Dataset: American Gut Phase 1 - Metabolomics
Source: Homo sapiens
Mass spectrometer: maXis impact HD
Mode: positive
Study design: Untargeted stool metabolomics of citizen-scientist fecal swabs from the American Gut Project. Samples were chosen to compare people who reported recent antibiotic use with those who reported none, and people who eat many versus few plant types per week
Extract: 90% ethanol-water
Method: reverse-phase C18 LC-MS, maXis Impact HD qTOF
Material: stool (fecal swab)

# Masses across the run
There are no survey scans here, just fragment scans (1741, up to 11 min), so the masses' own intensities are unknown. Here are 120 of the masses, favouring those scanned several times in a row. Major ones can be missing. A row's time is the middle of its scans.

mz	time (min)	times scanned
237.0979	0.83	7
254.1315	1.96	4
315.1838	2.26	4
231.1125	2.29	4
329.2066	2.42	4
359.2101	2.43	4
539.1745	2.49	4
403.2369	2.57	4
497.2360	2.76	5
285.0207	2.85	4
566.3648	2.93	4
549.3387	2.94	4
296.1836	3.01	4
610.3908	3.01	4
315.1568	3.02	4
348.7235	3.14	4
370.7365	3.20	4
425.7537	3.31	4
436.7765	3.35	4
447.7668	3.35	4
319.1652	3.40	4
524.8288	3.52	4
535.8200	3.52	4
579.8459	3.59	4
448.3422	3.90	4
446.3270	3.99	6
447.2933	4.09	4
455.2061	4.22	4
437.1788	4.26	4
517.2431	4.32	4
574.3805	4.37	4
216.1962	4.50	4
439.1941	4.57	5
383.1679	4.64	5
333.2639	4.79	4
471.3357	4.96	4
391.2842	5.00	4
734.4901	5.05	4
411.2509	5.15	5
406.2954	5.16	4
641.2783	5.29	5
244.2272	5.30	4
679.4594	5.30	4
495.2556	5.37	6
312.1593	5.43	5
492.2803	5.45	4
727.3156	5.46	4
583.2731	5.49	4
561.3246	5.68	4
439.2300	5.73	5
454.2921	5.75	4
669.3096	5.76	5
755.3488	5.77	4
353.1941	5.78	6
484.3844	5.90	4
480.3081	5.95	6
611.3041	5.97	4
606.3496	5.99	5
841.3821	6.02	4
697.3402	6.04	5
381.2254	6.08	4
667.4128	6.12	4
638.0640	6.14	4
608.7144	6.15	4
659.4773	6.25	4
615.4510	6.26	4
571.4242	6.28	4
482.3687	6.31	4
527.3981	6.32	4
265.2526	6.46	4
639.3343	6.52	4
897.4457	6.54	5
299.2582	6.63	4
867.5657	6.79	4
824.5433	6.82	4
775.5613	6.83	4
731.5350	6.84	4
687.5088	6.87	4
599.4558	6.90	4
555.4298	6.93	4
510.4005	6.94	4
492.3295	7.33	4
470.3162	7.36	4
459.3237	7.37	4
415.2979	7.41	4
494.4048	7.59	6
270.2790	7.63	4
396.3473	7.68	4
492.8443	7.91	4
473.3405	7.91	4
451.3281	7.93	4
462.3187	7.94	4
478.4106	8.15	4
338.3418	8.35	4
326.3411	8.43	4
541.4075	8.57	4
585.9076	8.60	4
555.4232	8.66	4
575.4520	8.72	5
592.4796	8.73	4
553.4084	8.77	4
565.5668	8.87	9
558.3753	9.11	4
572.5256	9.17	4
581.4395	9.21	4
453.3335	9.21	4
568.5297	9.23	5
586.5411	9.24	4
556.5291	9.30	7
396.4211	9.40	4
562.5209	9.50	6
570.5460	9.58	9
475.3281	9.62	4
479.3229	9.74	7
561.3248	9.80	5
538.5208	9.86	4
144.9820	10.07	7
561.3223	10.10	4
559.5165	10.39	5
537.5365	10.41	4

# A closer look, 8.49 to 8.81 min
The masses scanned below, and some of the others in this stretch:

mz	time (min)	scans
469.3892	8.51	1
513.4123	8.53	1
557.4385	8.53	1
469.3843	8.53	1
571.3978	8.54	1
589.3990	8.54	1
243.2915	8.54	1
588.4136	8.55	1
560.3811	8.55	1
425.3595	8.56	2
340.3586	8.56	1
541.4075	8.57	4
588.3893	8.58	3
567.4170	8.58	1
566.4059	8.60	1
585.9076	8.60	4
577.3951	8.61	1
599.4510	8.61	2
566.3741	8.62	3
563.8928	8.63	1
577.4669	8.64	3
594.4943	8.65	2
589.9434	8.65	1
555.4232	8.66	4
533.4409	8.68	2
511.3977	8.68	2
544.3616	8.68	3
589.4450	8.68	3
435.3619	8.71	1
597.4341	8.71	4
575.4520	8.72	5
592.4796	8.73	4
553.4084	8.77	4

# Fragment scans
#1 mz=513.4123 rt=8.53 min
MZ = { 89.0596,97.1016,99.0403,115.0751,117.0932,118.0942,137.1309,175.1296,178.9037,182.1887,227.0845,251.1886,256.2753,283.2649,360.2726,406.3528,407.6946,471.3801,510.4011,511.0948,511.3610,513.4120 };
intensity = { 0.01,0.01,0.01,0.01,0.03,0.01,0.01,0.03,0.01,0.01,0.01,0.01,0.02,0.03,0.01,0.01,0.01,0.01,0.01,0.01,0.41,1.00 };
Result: Ion formula probably C28H58NaO6+. Another ion of the same compound would help confirm this.

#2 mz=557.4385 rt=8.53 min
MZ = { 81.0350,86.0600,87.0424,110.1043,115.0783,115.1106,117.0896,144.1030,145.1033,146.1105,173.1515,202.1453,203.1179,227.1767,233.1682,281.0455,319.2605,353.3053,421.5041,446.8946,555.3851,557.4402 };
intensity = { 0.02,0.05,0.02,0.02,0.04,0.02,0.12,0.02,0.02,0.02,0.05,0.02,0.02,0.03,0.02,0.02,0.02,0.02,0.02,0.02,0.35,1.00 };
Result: Ion formula probably C30H62NaO7+. Another ion of the same compound would help confirm this.

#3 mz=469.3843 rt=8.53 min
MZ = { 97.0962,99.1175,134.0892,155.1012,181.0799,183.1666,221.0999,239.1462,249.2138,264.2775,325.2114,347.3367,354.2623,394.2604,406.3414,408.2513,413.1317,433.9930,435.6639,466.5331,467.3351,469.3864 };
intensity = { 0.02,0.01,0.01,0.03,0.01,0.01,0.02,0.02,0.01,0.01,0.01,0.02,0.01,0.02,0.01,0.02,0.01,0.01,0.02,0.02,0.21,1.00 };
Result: Ion formula probably C26H54NaO5+. Another ion of the same compound would help confirm this.

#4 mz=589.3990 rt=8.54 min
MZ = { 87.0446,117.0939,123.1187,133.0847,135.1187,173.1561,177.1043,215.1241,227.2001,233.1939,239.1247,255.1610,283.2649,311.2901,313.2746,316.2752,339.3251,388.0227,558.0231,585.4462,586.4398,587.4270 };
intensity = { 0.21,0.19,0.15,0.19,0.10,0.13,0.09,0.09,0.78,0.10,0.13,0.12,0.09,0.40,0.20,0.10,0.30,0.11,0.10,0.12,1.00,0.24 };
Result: Ion formula probably C40H54NaO2+. Another ion of the same compound would help confirm this. Some main peaks are unassigned, so the spectrum may be mixed.

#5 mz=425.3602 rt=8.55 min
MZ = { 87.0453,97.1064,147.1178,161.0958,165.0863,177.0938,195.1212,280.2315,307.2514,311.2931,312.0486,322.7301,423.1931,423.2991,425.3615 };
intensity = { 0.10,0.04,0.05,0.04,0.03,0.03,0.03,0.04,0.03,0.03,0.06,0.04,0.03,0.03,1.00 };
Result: Ion formula probably C26H49O4+. A better scan would help confirm this.

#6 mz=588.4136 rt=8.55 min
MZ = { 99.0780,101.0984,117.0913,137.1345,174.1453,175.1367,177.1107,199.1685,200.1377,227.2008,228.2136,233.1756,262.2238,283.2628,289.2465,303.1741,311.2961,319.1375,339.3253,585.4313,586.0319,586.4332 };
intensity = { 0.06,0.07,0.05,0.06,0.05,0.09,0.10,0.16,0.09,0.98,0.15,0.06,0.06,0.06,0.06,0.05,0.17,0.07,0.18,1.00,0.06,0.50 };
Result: Ion formula probably C31H58NO9+. A better scan would help confirm this.

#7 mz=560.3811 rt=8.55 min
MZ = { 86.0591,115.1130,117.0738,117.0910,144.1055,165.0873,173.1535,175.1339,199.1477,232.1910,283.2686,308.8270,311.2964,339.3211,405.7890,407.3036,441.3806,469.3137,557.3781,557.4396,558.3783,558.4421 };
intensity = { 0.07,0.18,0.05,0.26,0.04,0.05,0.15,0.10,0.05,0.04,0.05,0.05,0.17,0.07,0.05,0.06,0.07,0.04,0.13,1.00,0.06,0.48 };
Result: By mass alone: 117.0910 C6H13O2+, 86.0591 C4H8NO+.

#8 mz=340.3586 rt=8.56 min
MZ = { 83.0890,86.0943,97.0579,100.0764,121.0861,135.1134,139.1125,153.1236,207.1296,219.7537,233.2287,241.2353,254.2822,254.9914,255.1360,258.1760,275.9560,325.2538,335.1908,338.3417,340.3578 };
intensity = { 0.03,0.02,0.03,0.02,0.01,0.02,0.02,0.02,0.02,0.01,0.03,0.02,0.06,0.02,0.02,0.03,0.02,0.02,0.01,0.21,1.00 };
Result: Ion formula C22H46NO+; adduct and structure open. A better scan would help confirm this.

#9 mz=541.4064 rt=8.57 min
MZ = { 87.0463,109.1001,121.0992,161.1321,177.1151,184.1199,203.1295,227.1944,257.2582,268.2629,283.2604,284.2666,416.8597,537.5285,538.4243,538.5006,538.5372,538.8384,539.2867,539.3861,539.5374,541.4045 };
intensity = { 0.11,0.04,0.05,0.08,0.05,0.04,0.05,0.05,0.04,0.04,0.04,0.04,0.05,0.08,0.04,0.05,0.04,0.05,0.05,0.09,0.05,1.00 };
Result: Ion formula probably C29H58NaO7+. Another ion of the same compound would help confirm this.

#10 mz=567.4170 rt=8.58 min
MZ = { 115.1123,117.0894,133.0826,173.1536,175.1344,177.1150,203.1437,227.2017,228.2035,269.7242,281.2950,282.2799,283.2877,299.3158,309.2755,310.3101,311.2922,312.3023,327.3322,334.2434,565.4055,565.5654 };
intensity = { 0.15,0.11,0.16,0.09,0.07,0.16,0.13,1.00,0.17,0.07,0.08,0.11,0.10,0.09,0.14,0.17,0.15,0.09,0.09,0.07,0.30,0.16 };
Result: Ion formula C40H55O2+; adduct and structure open. A better scan would help confirm this.

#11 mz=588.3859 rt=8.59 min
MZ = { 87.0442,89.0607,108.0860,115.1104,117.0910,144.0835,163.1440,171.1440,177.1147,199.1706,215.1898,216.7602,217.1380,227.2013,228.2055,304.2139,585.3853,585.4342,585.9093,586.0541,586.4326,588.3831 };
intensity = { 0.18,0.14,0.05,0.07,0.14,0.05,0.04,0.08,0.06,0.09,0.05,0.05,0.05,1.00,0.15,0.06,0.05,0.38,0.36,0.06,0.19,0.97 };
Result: By mass alone: 117.0910 C6H13O2+, 87.0442 C4H7O2+.

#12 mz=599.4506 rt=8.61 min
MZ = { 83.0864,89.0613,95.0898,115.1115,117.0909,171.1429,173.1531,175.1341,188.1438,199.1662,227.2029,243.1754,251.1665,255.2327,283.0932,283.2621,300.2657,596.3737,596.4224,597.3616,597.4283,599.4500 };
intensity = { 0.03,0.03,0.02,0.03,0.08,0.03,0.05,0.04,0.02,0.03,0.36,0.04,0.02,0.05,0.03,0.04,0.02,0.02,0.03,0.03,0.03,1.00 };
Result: Ion formula probably C32H64NaO8+. Another ion of the same compound would help confirm this.

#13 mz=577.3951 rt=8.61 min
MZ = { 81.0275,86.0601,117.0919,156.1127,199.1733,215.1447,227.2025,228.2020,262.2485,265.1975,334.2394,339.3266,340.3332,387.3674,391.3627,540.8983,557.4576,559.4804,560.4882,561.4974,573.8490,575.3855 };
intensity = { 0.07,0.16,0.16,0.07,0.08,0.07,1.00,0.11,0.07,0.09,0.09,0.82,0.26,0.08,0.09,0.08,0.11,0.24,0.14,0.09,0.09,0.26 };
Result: Ion formula probably C30H57O10+.

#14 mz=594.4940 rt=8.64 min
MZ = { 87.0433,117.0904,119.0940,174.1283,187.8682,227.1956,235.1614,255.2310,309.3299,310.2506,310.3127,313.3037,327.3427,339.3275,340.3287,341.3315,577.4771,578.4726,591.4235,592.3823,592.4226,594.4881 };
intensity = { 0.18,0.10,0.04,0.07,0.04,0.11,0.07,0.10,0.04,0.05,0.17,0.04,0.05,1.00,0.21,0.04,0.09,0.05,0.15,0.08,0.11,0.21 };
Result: Ion formula probably C32H68NO8+. Another ion of the same compound would help confirm this. Some main peaks are unassigned, so the spectrum may be mixed.

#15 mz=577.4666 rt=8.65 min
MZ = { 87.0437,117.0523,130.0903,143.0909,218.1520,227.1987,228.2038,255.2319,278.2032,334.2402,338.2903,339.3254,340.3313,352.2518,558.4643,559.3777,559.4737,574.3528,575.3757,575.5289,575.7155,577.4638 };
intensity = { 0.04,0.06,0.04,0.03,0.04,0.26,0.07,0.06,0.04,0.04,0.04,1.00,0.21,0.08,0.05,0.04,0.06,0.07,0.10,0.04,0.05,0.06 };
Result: Ion formula probably C32H65O8+.
Fragment ions: 577.4638 precursor | 339.3254 C22H43O2+ | 255.2319 C16H31O2+ | 227.1987 C14H27O2+

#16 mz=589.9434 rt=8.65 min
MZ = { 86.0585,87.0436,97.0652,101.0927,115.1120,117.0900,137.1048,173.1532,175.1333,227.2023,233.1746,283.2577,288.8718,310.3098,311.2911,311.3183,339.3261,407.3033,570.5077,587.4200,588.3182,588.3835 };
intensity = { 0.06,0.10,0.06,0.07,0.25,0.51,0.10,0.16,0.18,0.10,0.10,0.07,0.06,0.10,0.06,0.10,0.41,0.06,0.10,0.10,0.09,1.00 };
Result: By mass alone: 115.1120 C7H15O+, 97.0652 C6H9O+, 87.0436 C4H7O2+.

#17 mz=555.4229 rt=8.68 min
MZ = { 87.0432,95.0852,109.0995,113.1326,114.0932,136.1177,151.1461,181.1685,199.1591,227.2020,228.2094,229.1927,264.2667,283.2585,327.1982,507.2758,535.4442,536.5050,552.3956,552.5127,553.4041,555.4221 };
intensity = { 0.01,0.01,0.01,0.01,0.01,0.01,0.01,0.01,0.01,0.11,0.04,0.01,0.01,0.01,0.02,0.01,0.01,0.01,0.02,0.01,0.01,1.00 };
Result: Ion formula probably C30H60NaO7+.

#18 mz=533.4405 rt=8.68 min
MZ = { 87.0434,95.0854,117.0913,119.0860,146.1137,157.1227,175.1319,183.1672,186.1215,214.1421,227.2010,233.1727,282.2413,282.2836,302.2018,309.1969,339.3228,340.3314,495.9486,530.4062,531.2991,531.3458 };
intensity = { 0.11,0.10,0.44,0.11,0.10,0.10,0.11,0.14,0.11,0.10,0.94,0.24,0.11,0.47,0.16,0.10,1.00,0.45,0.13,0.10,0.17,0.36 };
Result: Ion formula probably C30H61O7+. A better scan would help confirm this.

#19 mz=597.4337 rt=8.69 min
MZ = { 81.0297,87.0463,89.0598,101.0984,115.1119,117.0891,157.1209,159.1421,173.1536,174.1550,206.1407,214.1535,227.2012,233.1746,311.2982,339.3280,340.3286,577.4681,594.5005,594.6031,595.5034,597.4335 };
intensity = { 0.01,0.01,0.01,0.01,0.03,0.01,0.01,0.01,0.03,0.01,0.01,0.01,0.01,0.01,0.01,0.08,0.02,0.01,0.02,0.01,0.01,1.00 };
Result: Ion formula probably C32H62NaO8+. Another ion of the same compound would help confirm this.

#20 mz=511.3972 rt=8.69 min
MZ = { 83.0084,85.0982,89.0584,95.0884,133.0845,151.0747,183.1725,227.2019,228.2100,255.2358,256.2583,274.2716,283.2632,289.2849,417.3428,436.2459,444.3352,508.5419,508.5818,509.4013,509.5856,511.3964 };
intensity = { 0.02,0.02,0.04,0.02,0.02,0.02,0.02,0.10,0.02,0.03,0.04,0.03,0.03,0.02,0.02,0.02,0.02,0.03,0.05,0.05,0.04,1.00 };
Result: Ion formula probably C28H56NaO6+. A better scan would help confirm this.

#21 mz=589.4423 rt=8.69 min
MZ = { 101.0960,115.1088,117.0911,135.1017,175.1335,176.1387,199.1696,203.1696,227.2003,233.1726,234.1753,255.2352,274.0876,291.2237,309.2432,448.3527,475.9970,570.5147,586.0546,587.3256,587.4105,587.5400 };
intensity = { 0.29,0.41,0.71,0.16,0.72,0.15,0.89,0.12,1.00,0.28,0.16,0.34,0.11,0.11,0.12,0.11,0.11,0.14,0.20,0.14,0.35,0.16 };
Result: Ion formula probably C36H61O6+. A better scan would help confirm this.
Fragment ions: 448.3527 C28H48O4+• | 309.2432 C19H33O3+ | 227.2003 C14H27O2+ | 199.1696 C12H23O2+ | 175.1335 C9H19O3+ | 135.1017 C6H15O3+ | 117.0911 C6H13O2+ | 101.0960 C6H13O+

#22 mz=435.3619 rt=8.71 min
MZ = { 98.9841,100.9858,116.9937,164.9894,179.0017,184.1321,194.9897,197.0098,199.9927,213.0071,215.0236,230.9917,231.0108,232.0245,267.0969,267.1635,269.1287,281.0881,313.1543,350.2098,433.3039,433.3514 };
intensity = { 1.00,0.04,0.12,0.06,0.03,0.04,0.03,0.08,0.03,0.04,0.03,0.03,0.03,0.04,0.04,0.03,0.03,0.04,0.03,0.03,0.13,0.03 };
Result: [M+H]+ of C24H51O4P; best candidate, uncertain: Tris(2-ethylhexyl)phosphate, CCCCC(CC)COP(=O)(OCC(CC)CCCC)OCC(CC)CCCC.
Ranked candidates for C24H51O4P [M+H]+: Tris(2-ethylhexyl)phosphate, CCCCC(CC)COP(=O)(OCC(CC)CCCC)OCC(CC)CCCC 0.64 | dodecyl dihexyl phosphate, CCCCCCCCCCCCOP(=O)(OCCCCCC)OCCCCCC 0.08 | trioctyl phosphate, CCCCCCCCOP(=O)(OCCCCCCCC)OCCCCCCCC 0.06 | didodecyl hydrogen phosphate, CCCCCCCCCCCCOP(=O)(O)OCCCCCCCCCCCC 0.03 | not listed 0.19
Fragment ions: 98.9841 H4O4P+

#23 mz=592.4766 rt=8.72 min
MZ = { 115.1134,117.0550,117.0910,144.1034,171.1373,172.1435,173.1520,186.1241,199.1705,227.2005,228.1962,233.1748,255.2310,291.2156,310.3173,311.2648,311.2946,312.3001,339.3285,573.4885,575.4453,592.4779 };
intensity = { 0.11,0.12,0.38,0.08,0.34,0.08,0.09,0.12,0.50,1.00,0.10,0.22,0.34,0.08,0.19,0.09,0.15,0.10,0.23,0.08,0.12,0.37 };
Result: Ion formula probably C32H66NO8+. A better scan would help confirm this.
Fragment ions: 592.4779 precursor | 311.2946 C20H39O2+ | 291.2156 C15H31O5+ | 255.2310 C16H31O2+ | 233.1748 C12H25O4+ | 228.1962 C13H26NO2+ | 227.2005 C14H27O2+ | 171.1373 C10H19O2+ | 117.0910 C6H13O2+ | 117.0550 C5H9O3+

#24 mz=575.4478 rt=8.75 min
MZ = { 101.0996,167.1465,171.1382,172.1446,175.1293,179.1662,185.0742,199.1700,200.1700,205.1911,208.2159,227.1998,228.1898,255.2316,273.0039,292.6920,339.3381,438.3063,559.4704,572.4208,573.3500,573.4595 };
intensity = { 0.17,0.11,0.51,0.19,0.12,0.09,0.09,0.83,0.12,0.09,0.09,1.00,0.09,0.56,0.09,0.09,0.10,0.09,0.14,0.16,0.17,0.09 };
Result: Ion formula probably C32H63O8+. A better scan would help confirm this.
Fragment ions: 255.2316 C16H31O2+ | 227.1998 C14H27O2+ | 199.1700 C12H23O2+ | 171.1382 C10H19O2+

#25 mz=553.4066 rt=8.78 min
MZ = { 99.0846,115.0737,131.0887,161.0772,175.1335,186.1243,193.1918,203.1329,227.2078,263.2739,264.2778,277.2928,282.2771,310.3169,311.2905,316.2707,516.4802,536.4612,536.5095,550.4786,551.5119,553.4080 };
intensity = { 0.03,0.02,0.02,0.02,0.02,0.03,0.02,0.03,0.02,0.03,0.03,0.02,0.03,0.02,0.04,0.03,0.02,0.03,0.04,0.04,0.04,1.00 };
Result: Ion formula probably C30H58NaO7+. A better scan would help confirm this.

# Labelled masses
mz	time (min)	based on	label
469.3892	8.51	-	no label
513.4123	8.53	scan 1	tentatively C28H58NaO6+
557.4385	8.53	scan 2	tentatively C30H62NaO7+
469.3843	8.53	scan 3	tentatively C26H54NaO5+
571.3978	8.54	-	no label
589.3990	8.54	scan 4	tentatively C40H54NaO2+ (the spectrum may be mixed)
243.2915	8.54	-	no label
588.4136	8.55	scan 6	tentatively C31H58NO9+
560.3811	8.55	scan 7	no label
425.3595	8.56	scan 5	tentatively C26H49O4+
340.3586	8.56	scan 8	probably C22H46NO+
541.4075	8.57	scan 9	tentatively C29H58NaO7+
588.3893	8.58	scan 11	no label
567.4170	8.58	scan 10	probably C40H55O2+
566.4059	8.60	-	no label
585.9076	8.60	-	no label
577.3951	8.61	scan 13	tentatively C30H57O10+
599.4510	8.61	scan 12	tentatively C32H64NaO8+
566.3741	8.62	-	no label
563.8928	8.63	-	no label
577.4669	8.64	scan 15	tentatively C32H65O8+
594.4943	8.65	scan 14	tentatively C32H68NO8+ (the spectrum may be mixed)
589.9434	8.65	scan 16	no label
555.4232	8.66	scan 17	tentatively C30H60NaO7+
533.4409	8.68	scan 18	tentatively C30H61O7+
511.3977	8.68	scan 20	tentatively C28H56NaO6+
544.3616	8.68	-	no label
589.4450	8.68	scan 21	tentatively C36H61O6+
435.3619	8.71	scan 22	tentatively Tris(2-ethylhexyl)phosphate, C24H51O4P [M+H]+, usually a lab contaminant
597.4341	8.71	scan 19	tentatively C32H62NaO8+
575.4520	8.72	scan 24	tentatively C32H63O8+
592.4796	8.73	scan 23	tentatively C32H66NO8+
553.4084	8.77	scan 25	tentatively C30H58NaO7+